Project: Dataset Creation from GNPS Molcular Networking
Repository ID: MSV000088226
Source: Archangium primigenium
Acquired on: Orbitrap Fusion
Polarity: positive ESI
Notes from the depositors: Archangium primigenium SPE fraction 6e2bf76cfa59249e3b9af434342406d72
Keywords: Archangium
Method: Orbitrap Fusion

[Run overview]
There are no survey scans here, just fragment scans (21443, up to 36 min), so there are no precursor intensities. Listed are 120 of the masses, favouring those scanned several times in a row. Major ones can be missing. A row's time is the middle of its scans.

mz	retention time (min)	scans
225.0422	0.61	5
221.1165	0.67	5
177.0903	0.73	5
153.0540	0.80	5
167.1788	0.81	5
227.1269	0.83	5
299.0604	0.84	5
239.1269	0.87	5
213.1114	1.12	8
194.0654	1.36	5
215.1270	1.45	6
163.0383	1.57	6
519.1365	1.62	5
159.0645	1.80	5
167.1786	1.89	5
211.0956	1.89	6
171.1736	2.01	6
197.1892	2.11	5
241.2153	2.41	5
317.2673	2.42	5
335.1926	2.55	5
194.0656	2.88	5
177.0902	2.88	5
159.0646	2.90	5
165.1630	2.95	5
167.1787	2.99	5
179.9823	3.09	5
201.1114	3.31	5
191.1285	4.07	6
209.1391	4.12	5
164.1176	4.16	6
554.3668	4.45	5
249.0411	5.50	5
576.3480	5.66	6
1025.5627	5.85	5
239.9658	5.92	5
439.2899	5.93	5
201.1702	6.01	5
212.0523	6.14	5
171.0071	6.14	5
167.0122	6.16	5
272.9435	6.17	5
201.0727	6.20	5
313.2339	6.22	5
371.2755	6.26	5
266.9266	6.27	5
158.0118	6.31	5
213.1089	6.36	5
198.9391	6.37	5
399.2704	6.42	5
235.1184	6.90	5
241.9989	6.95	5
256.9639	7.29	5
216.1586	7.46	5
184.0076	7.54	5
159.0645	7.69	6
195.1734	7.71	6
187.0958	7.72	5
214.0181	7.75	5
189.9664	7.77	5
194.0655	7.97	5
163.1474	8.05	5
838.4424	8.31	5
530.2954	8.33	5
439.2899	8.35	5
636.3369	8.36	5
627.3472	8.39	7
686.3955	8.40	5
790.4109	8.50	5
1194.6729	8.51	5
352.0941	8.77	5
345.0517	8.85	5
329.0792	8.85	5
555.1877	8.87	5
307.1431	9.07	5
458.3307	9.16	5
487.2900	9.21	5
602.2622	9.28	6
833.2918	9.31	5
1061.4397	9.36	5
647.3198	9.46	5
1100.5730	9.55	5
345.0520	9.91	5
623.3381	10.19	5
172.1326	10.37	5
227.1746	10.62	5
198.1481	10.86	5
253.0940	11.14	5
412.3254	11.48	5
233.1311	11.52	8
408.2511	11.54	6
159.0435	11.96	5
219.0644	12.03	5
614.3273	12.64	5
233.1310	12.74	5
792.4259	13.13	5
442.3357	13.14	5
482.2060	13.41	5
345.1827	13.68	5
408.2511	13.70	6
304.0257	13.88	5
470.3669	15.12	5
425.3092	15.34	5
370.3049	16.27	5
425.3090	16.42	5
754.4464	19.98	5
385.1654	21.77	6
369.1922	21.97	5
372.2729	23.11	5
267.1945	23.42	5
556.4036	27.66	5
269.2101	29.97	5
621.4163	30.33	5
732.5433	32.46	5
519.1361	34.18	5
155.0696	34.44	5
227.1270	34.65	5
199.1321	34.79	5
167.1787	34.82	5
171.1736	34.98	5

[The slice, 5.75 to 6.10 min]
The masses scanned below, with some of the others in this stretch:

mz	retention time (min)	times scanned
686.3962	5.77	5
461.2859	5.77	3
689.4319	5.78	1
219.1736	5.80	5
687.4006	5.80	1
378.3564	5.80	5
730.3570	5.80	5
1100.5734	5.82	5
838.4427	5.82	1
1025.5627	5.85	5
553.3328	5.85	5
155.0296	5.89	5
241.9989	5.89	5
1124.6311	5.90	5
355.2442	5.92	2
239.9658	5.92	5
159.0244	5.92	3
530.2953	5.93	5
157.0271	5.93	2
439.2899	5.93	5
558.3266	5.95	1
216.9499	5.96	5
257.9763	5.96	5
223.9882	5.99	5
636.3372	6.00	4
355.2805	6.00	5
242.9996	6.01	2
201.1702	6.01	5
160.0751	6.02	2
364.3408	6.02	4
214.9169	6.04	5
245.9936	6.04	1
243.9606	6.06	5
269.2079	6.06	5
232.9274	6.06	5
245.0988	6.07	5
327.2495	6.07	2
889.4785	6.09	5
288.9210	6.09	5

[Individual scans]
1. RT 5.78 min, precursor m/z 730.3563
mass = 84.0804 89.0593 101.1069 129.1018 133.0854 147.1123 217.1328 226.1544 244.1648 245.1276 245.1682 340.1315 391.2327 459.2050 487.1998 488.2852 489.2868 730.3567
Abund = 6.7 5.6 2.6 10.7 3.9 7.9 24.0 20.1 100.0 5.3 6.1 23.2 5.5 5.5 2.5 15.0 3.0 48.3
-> Ion C35H52N7O8S+, likely [M+H]+ of C35H51N7O8S; structure open. (p = 0.95).
Peaks: m/z 84.0804 C5H10N+; m/z 129.1018 C6H13N2O+; m/z 147.1123 C6H15N2O2+; m/z 217.1328 C13H17N2O+; m/z 226.1544 C11H20N3O2+; m/z 244.1648 C11H22N3O3+; m/z 245.1276 C14H17N2O2+; m/z 391.2327 C20H31N4O4+; m/z 459.2050 C23H31N4O4S+; m/z 730.3567 C35H52N7O8S+ (precursor)
Candidates for C35H51N7O8S [M+H]+, with the chance of each: CSCCC(NC(=O)C1CCC(=O)N1)C(=O)N1CCCC1C(=O)NC(Cc1ccccc1)C(=O)N1CCCC1C(=O)NC(CCCCN)C(=O)O (in silico) 0.23; other 0.77

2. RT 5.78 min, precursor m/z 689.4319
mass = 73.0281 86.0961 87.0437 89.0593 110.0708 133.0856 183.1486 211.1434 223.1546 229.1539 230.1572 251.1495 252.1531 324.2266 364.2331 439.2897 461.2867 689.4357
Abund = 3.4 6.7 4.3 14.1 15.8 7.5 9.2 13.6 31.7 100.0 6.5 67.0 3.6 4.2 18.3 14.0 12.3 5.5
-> Tentatively CC(C)CC(N)C(=O)NC(Cc1cnc[nH]1)C(=O)NC(CC(C)C)C(=O)N1CCCC1C(=O)NC(CC(C)C)C(=O)N1CCCC1C(=O)O or a related isomer (C34H56N8O7, [M+H]+). (p = 0.52). Class: Polypeptides.
Peaks: m/z 86.0961 C5H12N+; m/z 87.0437 C4H7O2+; m/z 110.0708 C5H8N3+; m/z 183.1486 C10H19N2O+; m/z 211.1434 C11H19N2O2+; m/z 223.1546 C11H19N4O+; m/z 229.1539 C11H21N2O3+; m/z 251.1495 C12H19N4O2+; m/z 324.2266 C17H30N3O3+; m/z 364.2331 C18H30N5O3+; m/z 439.2897 C22H39N4O5+; m/z 689.4357 C34H57N8O7+ (precursor)
Candidates for C34H56N8O7 [M+H]+, with the chance of each: CC(C)CC(N)C(=O)NC(Cc1cnc[nH]1)C(=O)NC(CC(C)C)C(=O)N1CCCC1C(=O)NC(CC(C)C)C(=O)N1CCCC1C(=O)O 0.20; other 0.80

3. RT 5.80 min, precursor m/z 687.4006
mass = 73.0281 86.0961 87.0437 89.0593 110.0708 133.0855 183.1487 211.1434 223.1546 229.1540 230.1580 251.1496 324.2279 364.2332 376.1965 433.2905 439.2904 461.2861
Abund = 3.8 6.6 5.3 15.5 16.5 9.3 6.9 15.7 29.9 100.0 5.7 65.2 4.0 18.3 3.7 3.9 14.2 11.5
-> Ion formula probably C33H52N9O7+. What was isolated is the M+1 isotope of that ion. (p = 0.62)

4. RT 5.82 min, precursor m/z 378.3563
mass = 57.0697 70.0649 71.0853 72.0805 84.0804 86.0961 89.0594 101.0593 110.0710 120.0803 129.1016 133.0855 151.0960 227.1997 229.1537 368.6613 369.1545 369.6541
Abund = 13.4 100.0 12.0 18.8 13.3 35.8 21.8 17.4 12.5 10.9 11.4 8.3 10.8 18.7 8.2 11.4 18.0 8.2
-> Ion formula probably C21H48NO4+. The call may need more than this one scan. (p = 0.64).
Peaks: m/z 57.0697 C4H9+; m/z 71.0853 C5H11+; m/z 101.0593 C5H9O2+; m/z 151.0960 C6H15O4+

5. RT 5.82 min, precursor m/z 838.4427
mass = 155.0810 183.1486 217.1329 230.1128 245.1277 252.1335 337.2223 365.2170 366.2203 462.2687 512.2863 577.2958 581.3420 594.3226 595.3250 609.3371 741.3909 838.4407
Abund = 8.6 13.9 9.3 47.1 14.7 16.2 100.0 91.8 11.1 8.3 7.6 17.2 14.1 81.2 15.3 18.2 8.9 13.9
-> Tentatively CCC(C)C(NC(=O)C1CCCN1C(=O)CNC(=O)C1CCCN1C(=O)C(Cc1ccccc1)NC(=O)C1CCCN1)C(=O)N1CCCC1C(=O)NC(CC(N)=O)C(=O)O or a related isomer (C41H59N9O10, [M+H]+). (p = 0.52). Class: Peptidomimetics.
Peaks: m/z 155.0810 C7H11N2O2+; m/z 183.1486 C10H19N2O+; m/z 217.1329 C13H17N2O+; m/z 230.1128 C9H16N3O4+; m/z 245.1277 C14H17N2O2+; m/z 252.1335 C12H18N3O3+; m/z 337.2223 C17H29N4O3+; m/z 365.2170 C18H29N4O4+; m/z 577.2958 C27H41N6O8+; m/z 594.3226 C27H44N7O8+; m/z 741.3909 C36H53N8O9+; m/z 838.4407 C41H60N9O10+ (precursor)

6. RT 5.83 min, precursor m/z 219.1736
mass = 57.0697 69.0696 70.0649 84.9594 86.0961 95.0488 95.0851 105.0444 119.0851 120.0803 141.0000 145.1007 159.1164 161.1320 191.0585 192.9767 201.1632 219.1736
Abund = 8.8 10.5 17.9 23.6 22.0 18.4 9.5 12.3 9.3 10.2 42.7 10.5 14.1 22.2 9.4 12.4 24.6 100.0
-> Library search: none. Formula: undetermined. Neutral losses: H2O to 201.1632. Small ions: 161.1320 C12H17+, 159.1164 C12H15+, 145.1007 C11H13+, 119.0851 C9H11+, 95.0851 C7H11+, 95.0488 C6H7O+, 69.0696 C5H9+, 57.0697 C4H9+.

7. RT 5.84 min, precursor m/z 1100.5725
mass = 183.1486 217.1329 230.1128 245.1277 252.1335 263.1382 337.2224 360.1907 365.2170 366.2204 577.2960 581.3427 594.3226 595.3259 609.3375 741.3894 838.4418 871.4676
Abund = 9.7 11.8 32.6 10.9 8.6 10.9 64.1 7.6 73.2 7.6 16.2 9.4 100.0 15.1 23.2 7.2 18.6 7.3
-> Composition C55H78N11O13+; not identified further. (p = 0.98). Class: Carboxylic acids and derivatives.
Peaks: m/z 183.1486 C10H19N2O+; m/z 217.1329 C13H17N2O+; m/z 230.1128 C9H16N3O4+; m/z 245.1277 C14H17N2O2+; m/z 252.1335 C12H18N3O3+; m/z 263.1382 C14H19N2O3+; m/z 337.2224 C17H29N4O3+; m/z 360.1907 C19H26N3O4+; m/z 365.2170 C18H29N4O4+

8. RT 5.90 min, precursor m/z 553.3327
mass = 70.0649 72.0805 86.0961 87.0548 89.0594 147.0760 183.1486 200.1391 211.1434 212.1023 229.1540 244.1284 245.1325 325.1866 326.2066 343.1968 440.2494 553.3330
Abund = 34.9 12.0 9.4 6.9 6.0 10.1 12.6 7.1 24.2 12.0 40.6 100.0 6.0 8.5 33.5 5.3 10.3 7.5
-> Ion C26H45N6O7+, likely [M+H]+ of C26H44N6O7; structure open. (p = 0.97).
Peaks: m/z 70.0649 C4H8N+; m/z 72.0805 C4H10N+; m/z 86.0961 C5H12N+; m/z 87.0548 C3H7N2O+; m/z 147.0760 C5H11N2O3+; m/z 183.1486 C10H19N2O+; m/z 200.1391 C9H18N3O2+; m/z 211.1434 C11H19N2O2+; m/z 212.1023 C9H14N3O3+; m/z 229.1540 C11H21N2O3+; m/z 244.1284 C10H18N3O4+; m/z 325.1866 C15H25N4O4+; m/z 326.2066 C16H28N3O4+; m/z 343.1968 C15H27N4O5+; m/z 440.2494 C20H34N5O6+; m/z 553.3330 C26H45N6O7+ (precursor)
Candidates for C26H44N6O7 [M+H]+, with the chance of each: CC(C)CC(N)C(=O)N1CCCC1C(=O)NC(C(=O)N1CCCC1C(=O)NC(CCC(N)=O)C(=O)O)C(C)C 0.17; CCC(C)C(N)C(=O)N1CCCC1C(=O)NC(C(=O)N1CCCC1C(=O)NC(CCC(N)=O)C(=O)O)C(C)C (in silico) 0.06; other 0.77

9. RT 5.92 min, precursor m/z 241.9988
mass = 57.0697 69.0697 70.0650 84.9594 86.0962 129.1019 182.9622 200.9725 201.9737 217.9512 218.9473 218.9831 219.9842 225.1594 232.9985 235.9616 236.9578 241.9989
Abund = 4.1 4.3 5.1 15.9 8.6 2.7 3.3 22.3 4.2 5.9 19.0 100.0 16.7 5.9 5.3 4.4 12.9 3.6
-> Likely inorganic or metal-containing ion. (p = 0.80)

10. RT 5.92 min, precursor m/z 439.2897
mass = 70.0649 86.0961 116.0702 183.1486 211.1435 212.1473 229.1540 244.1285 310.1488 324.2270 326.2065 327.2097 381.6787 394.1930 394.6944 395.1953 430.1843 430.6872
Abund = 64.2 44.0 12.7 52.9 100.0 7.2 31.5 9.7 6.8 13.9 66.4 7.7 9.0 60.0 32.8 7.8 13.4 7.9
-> Ion C22H39N4O5+, likely [M+H]+ of C22H38N4O5; structure open. (p = 1.00). Class: Polypeptides.
Peaks: m/z 70.0649 C4H8N+; m/z 86.0961 C5H12N+; m/z 116.0702 C5H10NO2+; m/z 183.1486 C10H19N2O+; m/z 211.1435 C11H19N2O2+; m/z 229.1540 C11H21N2O3+; m/z 244.1285 C10H18N3O4+; m/z 324.2270 C17H30N3O3+; m/z 326.2065 C16H28N3O4+

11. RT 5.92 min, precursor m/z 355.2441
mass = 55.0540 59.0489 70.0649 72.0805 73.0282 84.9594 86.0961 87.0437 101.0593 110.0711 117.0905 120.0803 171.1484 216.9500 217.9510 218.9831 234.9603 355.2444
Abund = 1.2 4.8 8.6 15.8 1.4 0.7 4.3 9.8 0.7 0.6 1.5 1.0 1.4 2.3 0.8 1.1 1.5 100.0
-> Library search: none. Candidate ion formulas, none certain: C16H31N6O3+ 0.09. Small ions: 171.1484 C9H19N2O+, 120.0803 C8H10N+, 117.0905 C6H13O2+, 87.0437 C4H7O2+, 86.0961 C5H12N+, 73.0282 C3H5O2+, 72.0805 C4H10N+, 70.0649 C4H8N+, 59.0489 C3H7O+, 55.0540 C4H7+. Often a marker: 86.0961 (leucine or isoleucine immonium), 70.0649 (proline immonium); isomers are possible.

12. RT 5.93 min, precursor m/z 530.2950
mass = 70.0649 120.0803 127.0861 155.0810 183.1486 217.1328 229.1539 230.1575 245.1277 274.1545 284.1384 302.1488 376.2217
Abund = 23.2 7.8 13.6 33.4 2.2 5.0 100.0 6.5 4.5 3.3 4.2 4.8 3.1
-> Tentatively CCC(C)C(NC(=O)C1CCCN1C(=O)C(Cc1ccccc1)NC(=O)C1CCCN1C(=O)CN)C(=O)O or a related isomer (C27H39N5O6, [M+H]+). (p = 0.53). Class: Polypeptides.
Peaks: m/z 70.0649 C4H8N+; m/z 120.0803 C8H10N+; m/z 127.0861 C6H11N2O+; m/z 155.0810 C7H11N2O2+; m/z 217.1328 C13H17N2O+; m/z 229.1539 C11H21N2O3+; m/z 245.1277 C14H17N2O2+; m/z 284.1384 C16H18N3O2+; m/z 302.1488 C16H20N3O3+
Candidates for C27H39N5O6 [M+H]+, with the chance of each: CCC(C)C(NC(=O)C1CCCN1C(=O)C(Cc1ccccc1)NC(=O)C1CCCN1C(=O)CN)C(=O)O 0.31; CC(C)CC(NC(=O)C1CCCN1C(=O)C(Cc1ccccc1)NC(=O)C1CCCN1C(=O)CN)C(=O)O 0.21; other 0.48

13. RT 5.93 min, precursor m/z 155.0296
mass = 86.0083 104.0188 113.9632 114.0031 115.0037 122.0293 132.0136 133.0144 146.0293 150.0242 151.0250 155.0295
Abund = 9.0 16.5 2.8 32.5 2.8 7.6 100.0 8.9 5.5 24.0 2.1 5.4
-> Reads as magnesium adduct ion (MgC4H7N2O3+). This scan alone may not settle the call. (p = 0.72)

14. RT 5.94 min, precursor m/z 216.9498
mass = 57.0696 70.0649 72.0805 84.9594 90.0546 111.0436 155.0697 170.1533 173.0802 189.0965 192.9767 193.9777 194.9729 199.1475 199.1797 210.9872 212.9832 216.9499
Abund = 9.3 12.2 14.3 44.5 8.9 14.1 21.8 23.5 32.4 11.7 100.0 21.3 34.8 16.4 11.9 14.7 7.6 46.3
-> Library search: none. Formula: undetermined.

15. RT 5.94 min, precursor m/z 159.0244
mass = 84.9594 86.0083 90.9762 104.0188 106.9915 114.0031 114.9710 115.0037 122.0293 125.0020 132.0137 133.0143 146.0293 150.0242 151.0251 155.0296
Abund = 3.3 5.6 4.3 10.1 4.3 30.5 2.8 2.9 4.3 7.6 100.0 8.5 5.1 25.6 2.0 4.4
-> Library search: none. Formula: undetermined. Neutral losses: HCN to 132.0137, CH3NO to 114.0031.

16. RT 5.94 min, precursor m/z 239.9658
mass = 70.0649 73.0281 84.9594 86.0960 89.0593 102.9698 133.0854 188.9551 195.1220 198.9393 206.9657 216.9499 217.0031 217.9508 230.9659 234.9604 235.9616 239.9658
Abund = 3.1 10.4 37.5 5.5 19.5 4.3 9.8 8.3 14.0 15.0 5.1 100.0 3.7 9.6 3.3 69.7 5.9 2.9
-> Reads as calcium adduct ion (CaC3H6NO9+). (p = 0.56)

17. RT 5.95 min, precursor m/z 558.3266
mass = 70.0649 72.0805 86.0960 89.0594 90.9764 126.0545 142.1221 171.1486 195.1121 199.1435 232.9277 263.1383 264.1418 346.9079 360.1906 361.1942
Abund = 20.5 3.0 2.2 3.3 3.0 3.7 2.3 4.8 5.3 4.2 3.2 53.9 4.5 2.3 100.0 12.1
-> Tentatively CC(C)C(N)C(=O)NC(C(=O)N1CCCC1C(=O)N1CCCC1C(=O)NC(Cc1ccccc1)C(=O)O)C(C)C or a related isomer (C29H43N5O6, [M+H]+). (p = 0.53). Class: Polypeptides.
Peaks: m/z 70.0649 C4H8N+; m/z 171.1486 C9H19N2O+; m/z 195.1121 C10H15N2O2+; m/z 199.1435 C10H19N2O2+; m/z 263.1383 C14H19N2O3+; m/z 360.1906 C19H26N3O4+
Candidates for C29H43N5O6 [M+H]+, with the chance of each: CC(C)C(N)C(=O)NC(C(=O)N1CCCC1C(=O)N1CCCC1C(=O)NC(Cc1ccccc1)C(=O)O)C(C)C 0.46; other 0.54

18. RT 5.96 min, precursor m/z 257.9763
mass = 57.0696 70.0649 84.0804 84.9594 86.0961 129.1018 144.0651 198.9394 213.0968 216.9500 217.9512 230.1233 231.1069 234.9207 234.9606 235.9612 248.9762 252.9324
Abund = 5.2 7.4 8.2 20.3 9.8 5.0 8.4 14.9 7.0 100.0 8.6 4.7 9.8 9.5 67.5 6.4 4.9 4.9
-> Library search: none. Formula: undetermined. Small ions: 57.0696 C4H9+.

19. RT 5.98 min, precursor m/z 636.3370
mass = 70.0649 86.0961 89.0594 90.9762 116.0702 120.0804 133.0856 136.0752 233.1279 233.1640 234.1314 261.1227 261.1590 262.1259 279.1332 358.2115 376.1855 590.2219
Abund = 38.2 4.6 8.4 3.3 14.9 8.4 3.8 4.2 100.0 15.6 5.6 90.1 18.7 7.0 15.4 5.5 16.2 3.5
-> Ion C34H46N5O7+, likely [M+H]+ of C34H45N5O7; structure open. (p = 0.98).
Peaks: m/z 70.0649 C4H8N+; m/z 86.0961 C5H12N+; m/z 116.0702 C5H10NO2+; m/z 120.0804 C8H10N+; m/z 136.0752 C8H10NO+; m/z 233.1279 C13H17N2O2+; m/z 233.1640 C14H21N2O+; m/z 261.1227 C14H17N2O3+; m/z 261.1590 C15H21N2O2+; m/z 279.1332 C14H19N2O4+; m/z 358.2115 C20H28N3O3+; m/z 376.1855 C19H26N3O5+
Candidates for C34H45N5O7 [M+H]+, with the chance of each: CCC(C)C(NC(=O)C(N)Cc1ccccc1)C(=O)N1CCCC1C(=O)NC(Cc1ccc(O)cc1)C(=O)N1CCCC1C(=O)O (in silico) 0.07; CC(C)CC(NC(=O)C(N)Cc1ccccc1)C(=O)N1CCCC1C(=O)NC(Cc1ccc(O)cc1)C(=O)N1CCCC1C(=O)O (in silico) 0.03; other 0.90

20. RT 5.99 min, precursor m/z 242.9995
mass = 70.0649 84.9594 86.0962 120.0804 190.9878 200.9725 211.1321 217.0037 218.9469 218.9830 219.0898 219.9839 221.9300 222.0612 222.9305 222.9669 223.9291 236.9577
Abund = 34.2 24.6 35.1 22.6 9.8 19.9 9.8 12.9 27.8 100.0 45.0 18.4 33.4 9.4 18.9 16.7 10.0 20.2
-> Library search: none. Formula: undetermined.

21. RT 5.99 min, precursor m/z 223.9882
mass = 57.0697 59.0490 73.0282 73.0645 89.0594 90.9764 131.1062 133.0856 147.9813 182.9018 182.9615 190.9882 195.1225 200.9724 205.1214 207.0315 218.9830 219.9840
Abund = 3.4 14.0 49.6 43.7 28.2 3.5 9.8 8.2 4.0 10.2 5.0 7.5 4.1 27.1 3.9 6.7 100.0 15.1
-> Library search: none. Formula: undetermined.

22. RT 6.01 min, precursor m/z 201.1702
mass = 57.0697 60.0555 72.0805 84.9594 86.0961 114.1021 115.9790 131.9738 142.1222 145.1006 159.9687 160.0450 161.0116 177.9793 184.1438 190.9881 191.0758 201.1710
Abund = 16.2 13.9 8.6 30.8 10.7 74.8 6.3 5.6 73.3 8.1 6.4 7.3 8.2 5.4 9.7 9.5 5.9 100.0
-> Ion C9H21N4O+, likely [M+H]+ of C9H20N4O; structure open. (p = 0.98).
Peaks: m/z 57.0697 C4H9+; m/z 72.0805 C4H10N+; m/z 86.0961 C5H12N+; m/z 114.1021 C5H12N3+; m/z 142.1222 C8H16NO+; m/z 184.1438 C9H18N3O+; m/z 201.1710 C9H21N4O+ (precursor)

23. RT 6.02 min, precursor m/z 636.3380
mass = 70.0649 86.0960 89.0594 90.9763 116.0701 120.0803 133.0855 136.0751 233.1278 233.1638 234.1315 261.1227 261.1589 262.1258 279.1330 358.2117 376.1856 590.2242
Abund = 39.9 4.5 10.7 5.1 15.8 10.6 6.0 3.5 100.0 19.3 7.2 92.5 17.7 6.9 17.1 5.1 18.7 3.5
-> Ion C34H46N5O7+, likely [M+H]+ of C34H45N5O7; structure open. (p = 0.97).
Peaks: m/z 70.0649 C4H8N+; m/z 86.0960 C5H12N+; m/z 116.0701 C5H10NO2+; m/z 120.0803 C8H10N+; m/z 233.1278 C13H17N2O2+; m/z 233.1638 C14H21N2O+; m/z 261.1227 C14H17N2O3+; m/z 261.1589 C15H21N2O2+; m/z 279.1330 C14H19N2O4+; m/z 358.2117 C20H28N3O3+; m/z 376.1856 C19H26N3O5+
Candidates for C34H45N5O7 [M+H]+, with the chance of each: CCC(C)C(NC(=O)C(N)Cc1ccccc1)C(=O)N1CCCC1C(=O)NC(Cc1ccc(O)cc1)C(=O)N1CCCC1C(=O)O (in silico) 0.07; CC(C)CC(NC(=O)C(N)Cc1ccccc1)C(=O)N1CCCC1C(=O)NC(Cc1ccc(O)cc1)C(=O)N1CCCC1C(=O)O (in silico) 0.03; other 0.90

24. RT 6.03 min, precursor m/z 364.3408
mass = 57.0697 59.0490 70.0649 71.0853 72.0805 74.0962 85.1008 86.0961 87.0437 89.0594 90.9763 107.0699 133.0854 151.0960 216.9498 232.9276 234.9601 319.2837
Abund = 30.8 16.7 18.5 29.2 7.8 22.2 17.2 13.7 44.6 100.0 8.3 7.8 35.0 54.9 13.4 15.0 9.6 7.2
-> Ion formula probably C20H46NO4+. (p = 0.83).
Peaks: m/z 57.0697 C4H9+; m/z 59.0490 C3H7O+; m/z 71.0853 C5H11+; m/z 85.1008 C6H13+; m/z 87.0437 C4H7O2+; m/z 107.0699 C4H11O3+; m/z 151.0960 C6H15O4+; m/z 319.2837 C18H39O4+

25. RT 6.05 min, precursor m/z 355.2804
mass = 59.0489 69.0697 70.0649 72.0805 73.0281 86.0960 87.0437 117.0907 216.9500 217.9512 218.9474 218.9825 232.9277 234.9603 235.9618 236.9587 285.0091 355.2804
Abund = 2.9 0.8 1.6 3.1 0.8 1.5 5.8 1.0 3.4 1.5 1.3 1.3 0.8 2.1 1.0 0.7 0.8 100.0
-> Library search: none. Formula: undetermined. Small ions: 117.0907 C6H13O2+, 87.0437 C4H7O2+, 86.0960 C5H12N+, 73.0281 C3H5O2+, 72.0805 C4H10N+, 70.0649 C4H8N+, 69.0697 C5H9+, 59.0489 C3H7O+. Often a marker: 86.0960 (leucine or isoleucine immonium), 70.0649 (proline immonium); isomers are possible.

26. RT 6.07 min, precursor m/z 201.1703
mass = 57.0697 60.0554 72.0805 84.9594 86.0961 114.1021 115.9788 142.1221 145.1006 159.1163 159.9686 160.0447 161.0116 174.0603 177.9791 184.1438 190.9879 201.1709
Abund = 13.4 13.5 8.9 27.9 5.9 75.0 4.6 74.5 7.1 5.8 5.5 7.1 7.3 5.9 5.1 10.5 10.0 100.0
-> Ion C9H21N4O+, likely [M+H]+ of C9H20N4O; structure open. (p = 0.98).
Peaks: m/z 57.0697 C4H9+; m/z 72.0805 C4H10N+; m/z 86.0961 C5H12N+; m/z 114.1021 C5H12N3+; m/z 142.1221 C8H16NO+; m/z 184.1438 C9H18N3O+; m/z 201.1709 C9H21N4O+ (precursor)

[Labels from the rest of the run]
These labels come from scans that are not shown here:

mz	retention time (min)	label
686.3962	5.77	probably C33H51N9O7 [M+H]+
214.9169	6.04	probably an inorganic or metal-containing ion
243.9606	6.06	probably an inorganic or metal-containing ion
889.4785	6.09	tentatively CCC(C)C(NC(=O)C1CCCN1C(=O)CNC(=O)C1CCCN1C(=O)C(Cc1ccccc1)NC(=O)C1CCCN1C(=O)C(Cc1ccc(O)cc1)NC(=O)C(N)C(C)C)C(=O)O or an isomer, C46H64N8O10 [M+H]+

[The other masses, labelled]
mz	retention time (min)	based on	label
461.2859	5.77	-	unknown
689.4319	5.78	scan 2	tentatively CC(C)CC(N)C(=O)NC(Cc1cnc[nH]1)C(=O)NC(CC(C)C)C(=O)N1CCCC1C(=O)NC(CC(C)C)C(=O)N1CCCC1C(=O)O or an isomer, C34H56N8O7 [M+H]+
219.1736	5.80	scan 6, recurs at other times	unknown (perhaps background, or a peak's tail)
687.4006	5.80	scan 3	perhaps an isotope peak of C33H52N9O7+
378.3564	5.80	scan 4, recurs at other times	tentatively C21H48NO4+ (perhaps background, or a peak's tail)
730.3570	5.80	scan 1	probably C35H51N7O8S [M+H]+
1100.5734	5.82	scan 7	C55H78N11O13+
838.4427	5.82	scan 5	tentatively CCC(C)C(NC(=O)C1CCCN1C(=O)CNC(=O)C1CCCN1C(=O)C(Cc1ccccc1)NC(=O)C1CCCN1)C(=O)N1CCCC1C(=O)NC(CC(N)=O)C(=O)O or an isomer, C41H59N9O10 [M+H]+
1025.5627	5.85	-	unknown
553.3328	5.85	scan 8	probably C26H44N6O7 [M+H]+
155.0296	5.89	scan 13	probably a magnesium adduct ion
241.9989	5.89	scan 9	probably an inorganic or metal-containing ion
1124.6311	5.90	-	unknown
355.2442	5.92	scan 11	unknown
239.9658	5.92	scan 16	probably a calcium adduct ion
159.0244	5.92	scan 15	unknown
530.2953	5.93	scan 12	tentatively CCC(C)C(NC(=O)C1CCCN1C(=O)C(Cc1ccccc1)NC(=O)C1CCCN1C(=O)CN)C(=O)O or an isomer, C27H39N5O6 [M+H]+
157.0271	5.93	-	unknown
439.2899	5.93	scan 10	probably C22H38N4O5 [M+H]+
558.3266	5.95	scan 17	tentatively CC(C)C(N)C(=O)NC(C(=O)N1CCCC1C(=O)N1CCCC1C(=O)NC(Cc1ccccc1)C(=O)O)C(C)C or an isomer, C29H43N5O6 [M+H]+
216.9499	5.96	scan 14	unknown
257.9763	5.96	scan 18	unknown
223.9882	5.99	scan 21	unknown
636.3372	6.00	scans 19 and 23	probably C34H45N5O7 [M+H]+
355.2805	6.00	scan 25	unknown
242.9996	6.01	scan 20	unknown
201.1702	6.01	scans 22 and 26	probably C9H20N4O [M+H]+
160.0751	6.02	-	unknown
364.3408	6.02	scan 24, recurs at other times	tentatively C20H46NO4+ (perhaps background, or a peak's tail)
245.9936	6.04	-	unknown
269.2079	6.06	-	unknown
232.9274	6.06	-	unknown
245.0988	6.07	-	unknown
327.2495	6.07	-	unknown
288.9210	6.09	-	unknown